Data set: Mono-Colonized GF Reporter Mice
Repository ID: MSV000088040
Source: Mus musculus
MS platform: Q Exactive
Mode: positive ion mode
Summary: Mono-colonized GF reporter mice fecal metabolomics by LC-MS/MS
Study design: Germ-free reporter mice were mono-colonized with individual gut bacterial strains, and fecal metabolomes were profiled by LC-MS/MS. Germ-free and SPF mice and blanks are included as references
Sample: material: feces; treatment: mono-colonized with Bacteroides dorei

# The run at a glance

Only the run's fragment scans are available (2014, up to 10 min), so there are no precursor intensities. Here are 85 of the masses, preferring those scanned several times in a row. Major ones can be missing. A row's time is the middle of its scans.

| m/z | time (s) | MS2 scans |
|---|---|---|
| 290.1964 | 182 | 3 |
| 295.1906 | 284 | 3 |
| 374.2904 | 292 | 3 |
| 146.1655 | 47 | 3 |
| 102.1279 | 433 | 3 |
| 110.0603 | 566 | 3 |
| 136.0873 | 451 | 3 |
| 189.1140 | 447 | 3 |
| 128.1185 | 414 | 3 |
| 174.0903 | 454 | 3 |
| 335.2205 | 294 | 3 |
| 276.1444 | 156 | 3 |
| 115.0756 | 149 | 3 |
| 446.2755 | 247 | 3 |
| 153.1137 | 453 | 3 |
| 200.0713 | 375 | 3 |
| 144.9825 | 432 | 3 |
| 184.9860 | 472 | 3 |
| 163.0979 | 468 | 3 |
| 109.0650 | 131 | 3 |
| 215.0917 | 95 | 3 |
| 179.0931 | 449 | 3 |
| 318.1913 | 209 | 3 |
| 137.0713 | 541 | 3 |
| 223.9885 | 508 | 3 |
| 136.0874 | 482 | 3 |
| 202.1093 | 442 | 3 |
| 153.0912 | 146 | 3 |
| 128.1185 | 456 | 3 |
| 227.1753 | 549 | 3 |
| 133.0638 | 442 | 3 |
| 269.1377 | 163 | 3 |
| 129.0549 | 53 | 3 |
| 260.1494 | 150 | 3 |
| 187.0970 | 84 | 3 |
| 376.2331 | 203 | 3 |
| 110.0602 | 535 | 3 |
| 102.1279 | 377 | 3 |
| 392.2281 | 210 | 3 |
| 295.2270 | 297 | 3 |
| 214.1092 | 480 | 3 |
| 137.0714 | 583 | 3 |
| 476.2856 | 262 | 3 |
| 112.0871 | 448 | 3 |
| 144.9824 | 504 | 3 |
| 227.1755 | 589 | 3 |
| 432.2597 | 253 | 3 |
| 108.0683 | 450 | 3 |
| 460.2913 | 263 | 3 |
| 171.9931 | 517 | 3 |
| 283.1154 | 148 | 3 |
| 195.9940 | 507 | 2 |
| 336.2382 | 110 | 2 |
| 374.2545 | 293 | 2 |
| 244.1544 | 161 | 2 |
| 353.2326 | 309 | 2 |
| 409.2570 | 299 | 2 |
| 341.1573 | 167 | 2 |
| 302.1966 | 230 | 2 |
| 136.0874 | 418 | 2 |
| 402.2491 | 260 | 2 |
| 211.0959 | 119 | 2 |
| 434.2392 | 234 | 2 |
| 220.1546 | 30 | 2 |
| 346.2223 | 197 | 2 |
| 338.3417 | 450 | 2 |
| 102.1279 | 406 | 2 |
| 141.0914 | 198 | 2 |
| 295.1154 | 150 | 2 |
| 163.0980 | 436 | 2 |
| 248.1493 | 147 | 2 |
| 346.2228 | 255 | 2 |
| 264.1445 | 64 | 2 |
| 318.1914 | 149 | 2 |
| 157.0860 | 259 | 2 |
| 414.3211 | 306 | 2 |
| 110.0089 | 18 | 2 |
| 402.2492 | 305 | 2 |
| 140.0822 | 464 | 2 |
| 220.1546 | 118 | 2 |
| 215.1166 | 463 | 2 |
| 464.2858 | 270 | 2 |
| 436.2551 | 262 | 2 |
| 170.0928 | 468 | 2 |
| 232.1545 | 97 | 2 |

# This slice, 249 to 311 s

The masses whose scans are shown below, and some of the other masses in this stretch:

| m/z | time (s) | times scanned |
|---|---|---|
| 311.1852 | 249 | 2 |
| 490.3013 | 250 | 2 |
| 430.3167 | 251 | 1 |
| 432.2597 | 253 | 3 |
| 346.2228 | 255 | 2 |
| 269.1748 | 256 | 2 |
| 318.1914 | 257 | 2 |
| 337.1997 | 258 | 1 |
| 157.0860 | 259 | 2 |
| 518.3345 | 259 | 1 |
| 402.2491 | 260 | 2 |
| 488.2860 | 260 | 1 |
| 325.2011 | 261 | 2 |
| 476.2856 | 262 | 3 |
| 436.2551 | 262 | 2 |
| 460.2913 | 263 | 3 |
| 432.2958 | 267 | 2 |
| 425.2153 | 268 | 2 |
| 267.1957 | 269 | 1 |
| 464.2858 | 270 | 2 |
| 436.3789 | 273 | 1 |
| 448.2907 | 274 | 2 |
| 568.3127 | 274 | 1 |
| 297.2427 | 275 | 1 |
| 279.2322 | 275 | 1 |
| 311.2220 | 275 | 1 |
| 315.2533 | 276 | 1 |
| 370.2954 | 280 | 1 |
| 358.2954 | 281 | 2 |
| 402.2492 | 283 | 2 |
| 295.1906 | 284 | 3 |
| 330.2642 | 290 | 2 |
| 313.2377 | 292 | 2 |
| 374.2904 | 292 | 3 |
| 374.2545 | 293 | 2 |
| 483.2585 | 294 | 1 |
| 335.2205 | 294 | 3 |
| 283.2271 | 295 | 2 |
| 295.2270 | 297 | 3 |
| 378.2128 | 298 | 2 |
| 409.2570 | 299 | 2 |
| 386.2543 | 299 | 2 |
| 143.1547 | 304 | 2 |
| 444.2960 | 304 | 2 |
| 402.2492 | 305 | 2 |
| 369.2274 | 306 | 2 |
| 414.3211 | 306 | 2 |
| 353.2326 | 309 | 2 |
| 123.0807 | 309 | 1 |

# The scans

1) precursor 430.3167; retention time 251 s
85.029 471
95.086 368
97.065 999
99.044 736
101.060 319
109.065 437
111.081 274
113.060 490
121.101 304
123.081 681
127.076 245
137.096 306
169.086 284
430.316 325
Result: Best ion formula, uncertain: C23H44NO6+. This ion alone may not settle the call. (p = 0.86)

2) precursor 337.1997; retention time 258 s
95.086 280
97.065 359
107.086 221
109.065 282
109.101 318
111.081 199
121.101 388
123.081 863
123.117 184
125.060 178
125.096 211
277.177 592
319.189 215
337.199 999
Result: Ion formula C17H30NaO5+; adduct and structure open. This ion alone may not settle the call. (p = 0.95)

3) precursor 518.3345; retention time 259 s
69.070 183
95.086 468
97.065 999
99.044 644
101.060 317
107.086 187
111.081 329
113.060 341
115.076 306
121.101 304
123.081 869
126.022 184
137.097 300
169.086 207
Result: By mass alone: 113.060 C6H9O2+, 111.081 C7H11O+, 99.044 C5H7O2+, 97.065 C6H9O+, 95.086 C7H11+. Tentative formulas, best first: C26H48NO9+ 0.21. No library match.

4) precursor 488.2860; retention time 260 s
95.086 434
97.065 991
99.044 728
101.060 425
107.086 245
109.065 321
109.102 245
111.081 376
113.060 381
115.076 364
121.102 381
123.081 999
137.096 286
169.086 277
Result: Likely formula C24H38O9 ([M+NH4]+, ion C24H42NO9+). (p = 0.80)

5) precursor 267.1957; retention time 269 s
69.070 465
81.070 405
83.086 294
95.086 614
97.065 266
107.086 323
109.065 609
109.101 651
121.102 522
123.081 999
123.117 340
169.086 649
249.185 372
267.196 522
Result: Assigned ions: 169.086 C9H13O3+, 109.101 C8H13+. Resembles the [M+H]+ spectrum of b-Caryophyllene oxide (C=C1CCC2OC2(C)CCC2C1CC2(C)C, m/z 221.1900); the precursor differs by +CH2O2. Likely C16H26O3, observed as [M+H]+. The formula is firmer than the structure.

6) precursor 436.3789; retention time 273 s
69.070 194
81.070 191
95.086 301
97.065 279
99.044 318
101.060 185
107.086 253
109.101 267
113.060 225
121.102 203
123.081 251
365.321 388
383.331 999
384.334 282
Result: Fragment formulas: 383.331 C27H43O+, 365.321 C27H41+, 109.101 C8H13+, 99.044 C5H7O2+, 97.065 C6H9O+, 95.086 C7H11+. Ion formula C27H50NO3+; adduct and structure open. (p = 0.99) Likely class: Steroids and steroid derivatives.

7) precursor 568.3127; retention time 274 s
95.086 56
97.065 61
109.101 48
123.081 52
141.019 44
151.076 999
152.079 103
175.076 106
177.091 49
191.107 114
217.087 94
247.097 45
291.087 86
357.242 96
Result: Assigned product ions: 357.242 C23H33O3+, 291.087 C15H15O6+, 217.087 C13H13O3+, 191.107 C12H15O2+, 175.076 C11H11O2+, 151.076 C9H11O2+. Likely formula C29H42O10 ([M+NH4]+, ion C29H46NO10+). (p = 0.96)

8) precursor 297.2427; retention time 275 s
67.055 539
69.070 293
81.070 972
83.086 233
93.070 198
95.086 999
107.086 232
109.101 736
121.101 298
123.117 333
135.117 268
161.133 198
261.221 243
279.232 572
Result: Ion formula C18H33O3+; adduct and structure open. (p = 1.00)

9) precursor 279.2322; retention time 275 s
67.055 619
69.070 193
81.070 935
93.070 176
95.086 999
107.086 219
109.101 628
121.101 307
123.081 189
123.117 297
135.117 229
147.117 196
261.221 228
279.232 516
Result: Assigned product ions: 109.101 C8H13+, 95.086 C7H11+, 81.070 C6H9+. Ion formula C18H31O2+; adduct and structure open. (p = 1.00)

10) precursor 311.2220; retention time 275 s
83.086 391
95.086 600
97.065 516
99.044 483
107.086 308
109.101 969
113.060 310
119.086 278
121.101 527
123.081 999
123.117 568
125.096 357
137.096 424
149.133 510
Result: Ion formula C18H31O4+; adduct and structure open. (p = 1.00)

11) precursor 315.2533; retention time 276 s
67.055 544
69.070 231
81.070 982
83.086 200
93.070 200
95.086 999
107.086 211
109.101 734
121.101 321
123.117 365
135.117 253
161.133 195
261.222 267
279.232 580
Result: Likely formula C18H34O4 ([M+H]+, ion C18H35O4+). (p = 0.80).
Candidates for C18H34O4 [M+H]+, with the chance of each:
0.10 18-hydroxy-(9,10)-epoxy-octadecanoate, O=C(O)CCCCCCCC1OC1CCCCCCCCO
0.90 not listed

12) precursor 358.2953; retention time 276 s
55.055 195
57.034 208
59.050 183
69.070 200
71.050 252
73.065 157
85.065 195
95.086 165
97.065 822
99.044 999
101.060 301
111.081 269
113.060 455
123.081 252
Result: Best ion formula, uncertain: C20H40NO4+. (p = 0.77)

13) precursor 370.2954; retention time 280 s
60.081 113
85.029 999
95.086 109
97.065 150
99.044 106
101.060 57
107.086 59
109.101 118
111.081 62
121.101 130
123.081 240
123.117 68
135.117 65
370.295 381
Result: Assigned product ions: 109.101 C8H13+, 97.065 C6H9O+, 85.029 C4H5O2+. CAR 14:1, C21H39NO4, [M+H]+; acylcarnitine by its class-specific fragments.

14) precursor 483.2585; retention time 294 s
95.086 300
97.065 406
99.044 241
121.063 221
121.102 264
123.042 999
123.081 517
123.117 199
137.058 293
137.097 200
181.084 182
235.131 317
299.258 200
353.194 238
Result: Best ion formula, uncertain: C23H40NaO9+. (p = 0.61)

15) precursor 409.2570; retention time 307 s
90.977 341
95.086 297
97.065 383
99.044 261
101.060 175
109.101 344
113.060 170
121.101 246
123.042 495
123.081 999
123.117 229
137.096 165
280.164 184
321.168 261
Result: Likely formula C21H38O6 ([M+Na]+, ion C21H38NaO6+). This ion alone may not settle the call. (p = 0.81)

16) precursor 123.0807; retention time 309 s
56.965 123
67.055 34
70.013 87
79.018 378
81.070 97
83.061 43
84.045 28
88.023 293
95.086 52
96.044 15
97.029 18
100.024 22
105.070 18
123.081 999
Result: Mass differences fit CO to 95.086, C2H2O to 81.070. Assigned product ions: 95.086 C7H11+, 81.070 C6H9+, 79.018 C5H3O+, 67.055 C5H7+. Likely formula C8H10O ([M+H]+, ion C8H11O+).

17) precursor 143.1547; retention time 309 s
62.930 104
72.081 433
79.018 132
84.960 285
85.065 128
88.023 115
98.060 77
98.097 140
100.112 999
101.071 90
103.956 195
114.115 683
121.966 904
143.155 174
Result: Mass differences fit C2H7N to 98.097. Assigned ions: 100.112 C6H14N+, 72.081 C4H10N+. Likely formula C8H18N2 ([M+H]+, ion C8H19N2+). (p = 0.80)

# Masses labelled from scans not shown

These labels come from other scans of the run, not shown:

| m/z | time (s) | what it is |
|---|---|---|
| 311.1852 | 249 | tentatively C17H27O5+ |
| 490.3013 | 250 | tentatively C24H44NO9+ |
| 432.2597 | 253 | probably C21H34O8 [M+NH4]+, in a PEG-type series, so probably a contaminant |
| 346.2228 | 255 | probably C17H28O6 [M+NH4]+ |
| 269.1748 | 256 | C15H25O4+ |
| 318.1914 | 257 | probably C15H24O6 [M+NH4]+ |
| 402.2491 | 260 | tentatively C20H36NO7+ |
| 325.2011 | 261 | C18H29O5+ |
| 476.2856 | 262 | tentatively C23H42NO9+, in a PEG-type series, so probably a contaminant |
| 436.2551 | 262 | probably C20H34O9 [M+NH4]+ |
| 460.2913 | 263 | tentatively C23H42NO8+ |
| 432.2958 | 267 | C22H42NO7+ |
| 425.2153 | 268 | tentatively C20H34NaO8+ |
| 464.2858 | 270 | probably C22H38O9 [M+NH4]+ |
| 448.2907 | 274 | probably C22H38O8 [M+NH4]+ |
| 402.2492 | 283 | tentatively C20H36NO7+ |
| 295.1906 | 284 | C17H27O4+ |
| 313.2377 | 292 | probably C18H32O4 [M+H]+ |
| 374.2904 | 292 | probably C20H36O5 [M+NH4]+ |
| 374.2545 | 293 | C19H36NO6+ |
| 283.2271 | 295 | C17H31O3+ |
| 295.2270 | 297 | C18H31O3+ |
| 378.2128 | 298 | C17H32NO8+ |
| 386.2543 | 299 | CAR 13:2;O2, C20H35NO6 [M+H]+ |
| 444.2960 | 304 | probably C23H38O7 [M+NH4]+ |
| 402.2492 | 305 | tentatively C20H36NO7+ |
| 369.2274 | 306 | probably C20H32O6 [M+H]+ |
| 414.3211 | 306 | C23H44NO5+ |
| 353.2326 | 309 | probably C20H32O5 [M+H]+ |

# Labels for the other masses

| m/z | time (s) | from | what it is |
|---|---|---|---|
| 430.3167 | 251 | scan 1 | tentatively C23H44NO6+ |
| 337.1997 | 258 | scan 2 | probably C17H30NaO5+ |
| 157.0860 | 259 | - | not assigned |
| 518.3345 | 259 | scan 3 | not assigned |
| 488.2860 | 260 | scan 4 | probably C24H38O9 [M+NH4]+ |
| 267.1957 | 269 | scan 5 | probably C16H26O3 [M+H]+ |
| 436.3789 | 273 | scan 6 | C27H50NO3+ |
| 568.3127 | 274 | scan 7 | probably C29H42O10 [M+NH4]+ |
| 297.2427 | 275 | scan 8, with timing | probably [M+H-H2O]+ of the molecule that gives 315.2533 (C18H34O4) |
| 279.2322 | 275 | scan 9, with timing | probably [M+H-2H2O]+ of the molecule that gives 315.2533 (C18H34O4) |
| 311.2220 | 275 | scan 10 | C18H31O4+ |
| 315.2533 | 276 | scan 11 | probably C18H34O4 [M+H]+ |
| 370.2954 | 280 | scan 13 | CAR 14:1, C21H39NO4 [M+H]+ |
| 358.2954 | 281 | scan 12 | tentatively C20H40NO4+ |
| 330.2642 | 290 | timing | probably [M+NH4]+ of the molecule that gives 313.2377 (C18H32O4) |
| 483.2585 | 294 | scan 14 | tentatively C23H40NaO9+ |
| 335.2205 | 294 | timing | probably [M+Na]+ of the molecule that gives 313.2377 (C18H32O4) |
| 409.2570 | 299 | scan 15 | probably C21H38O6 [M+Na]+ |
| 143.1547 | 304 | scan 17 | probably C8H18N2 [M+H]+ |
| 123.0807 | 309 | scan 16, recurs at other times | probably C8H10O [M+H]+ (perhaps background, or a peak's tail) |

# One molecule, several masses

- At 276 s, 3 masses probably come from one molecule, C18H34O4: 315.2533 [M+H]+, 297.2427 [M+H-H2O]+ and 279.2322 [M+H-2H2O]+.
- At 292 s, 3 masses probably come from one molecule, C18H32O4: 313.2377 [M+H]+, 335.2205 [M+Na]+ and 330.2642 [M+NH4]+.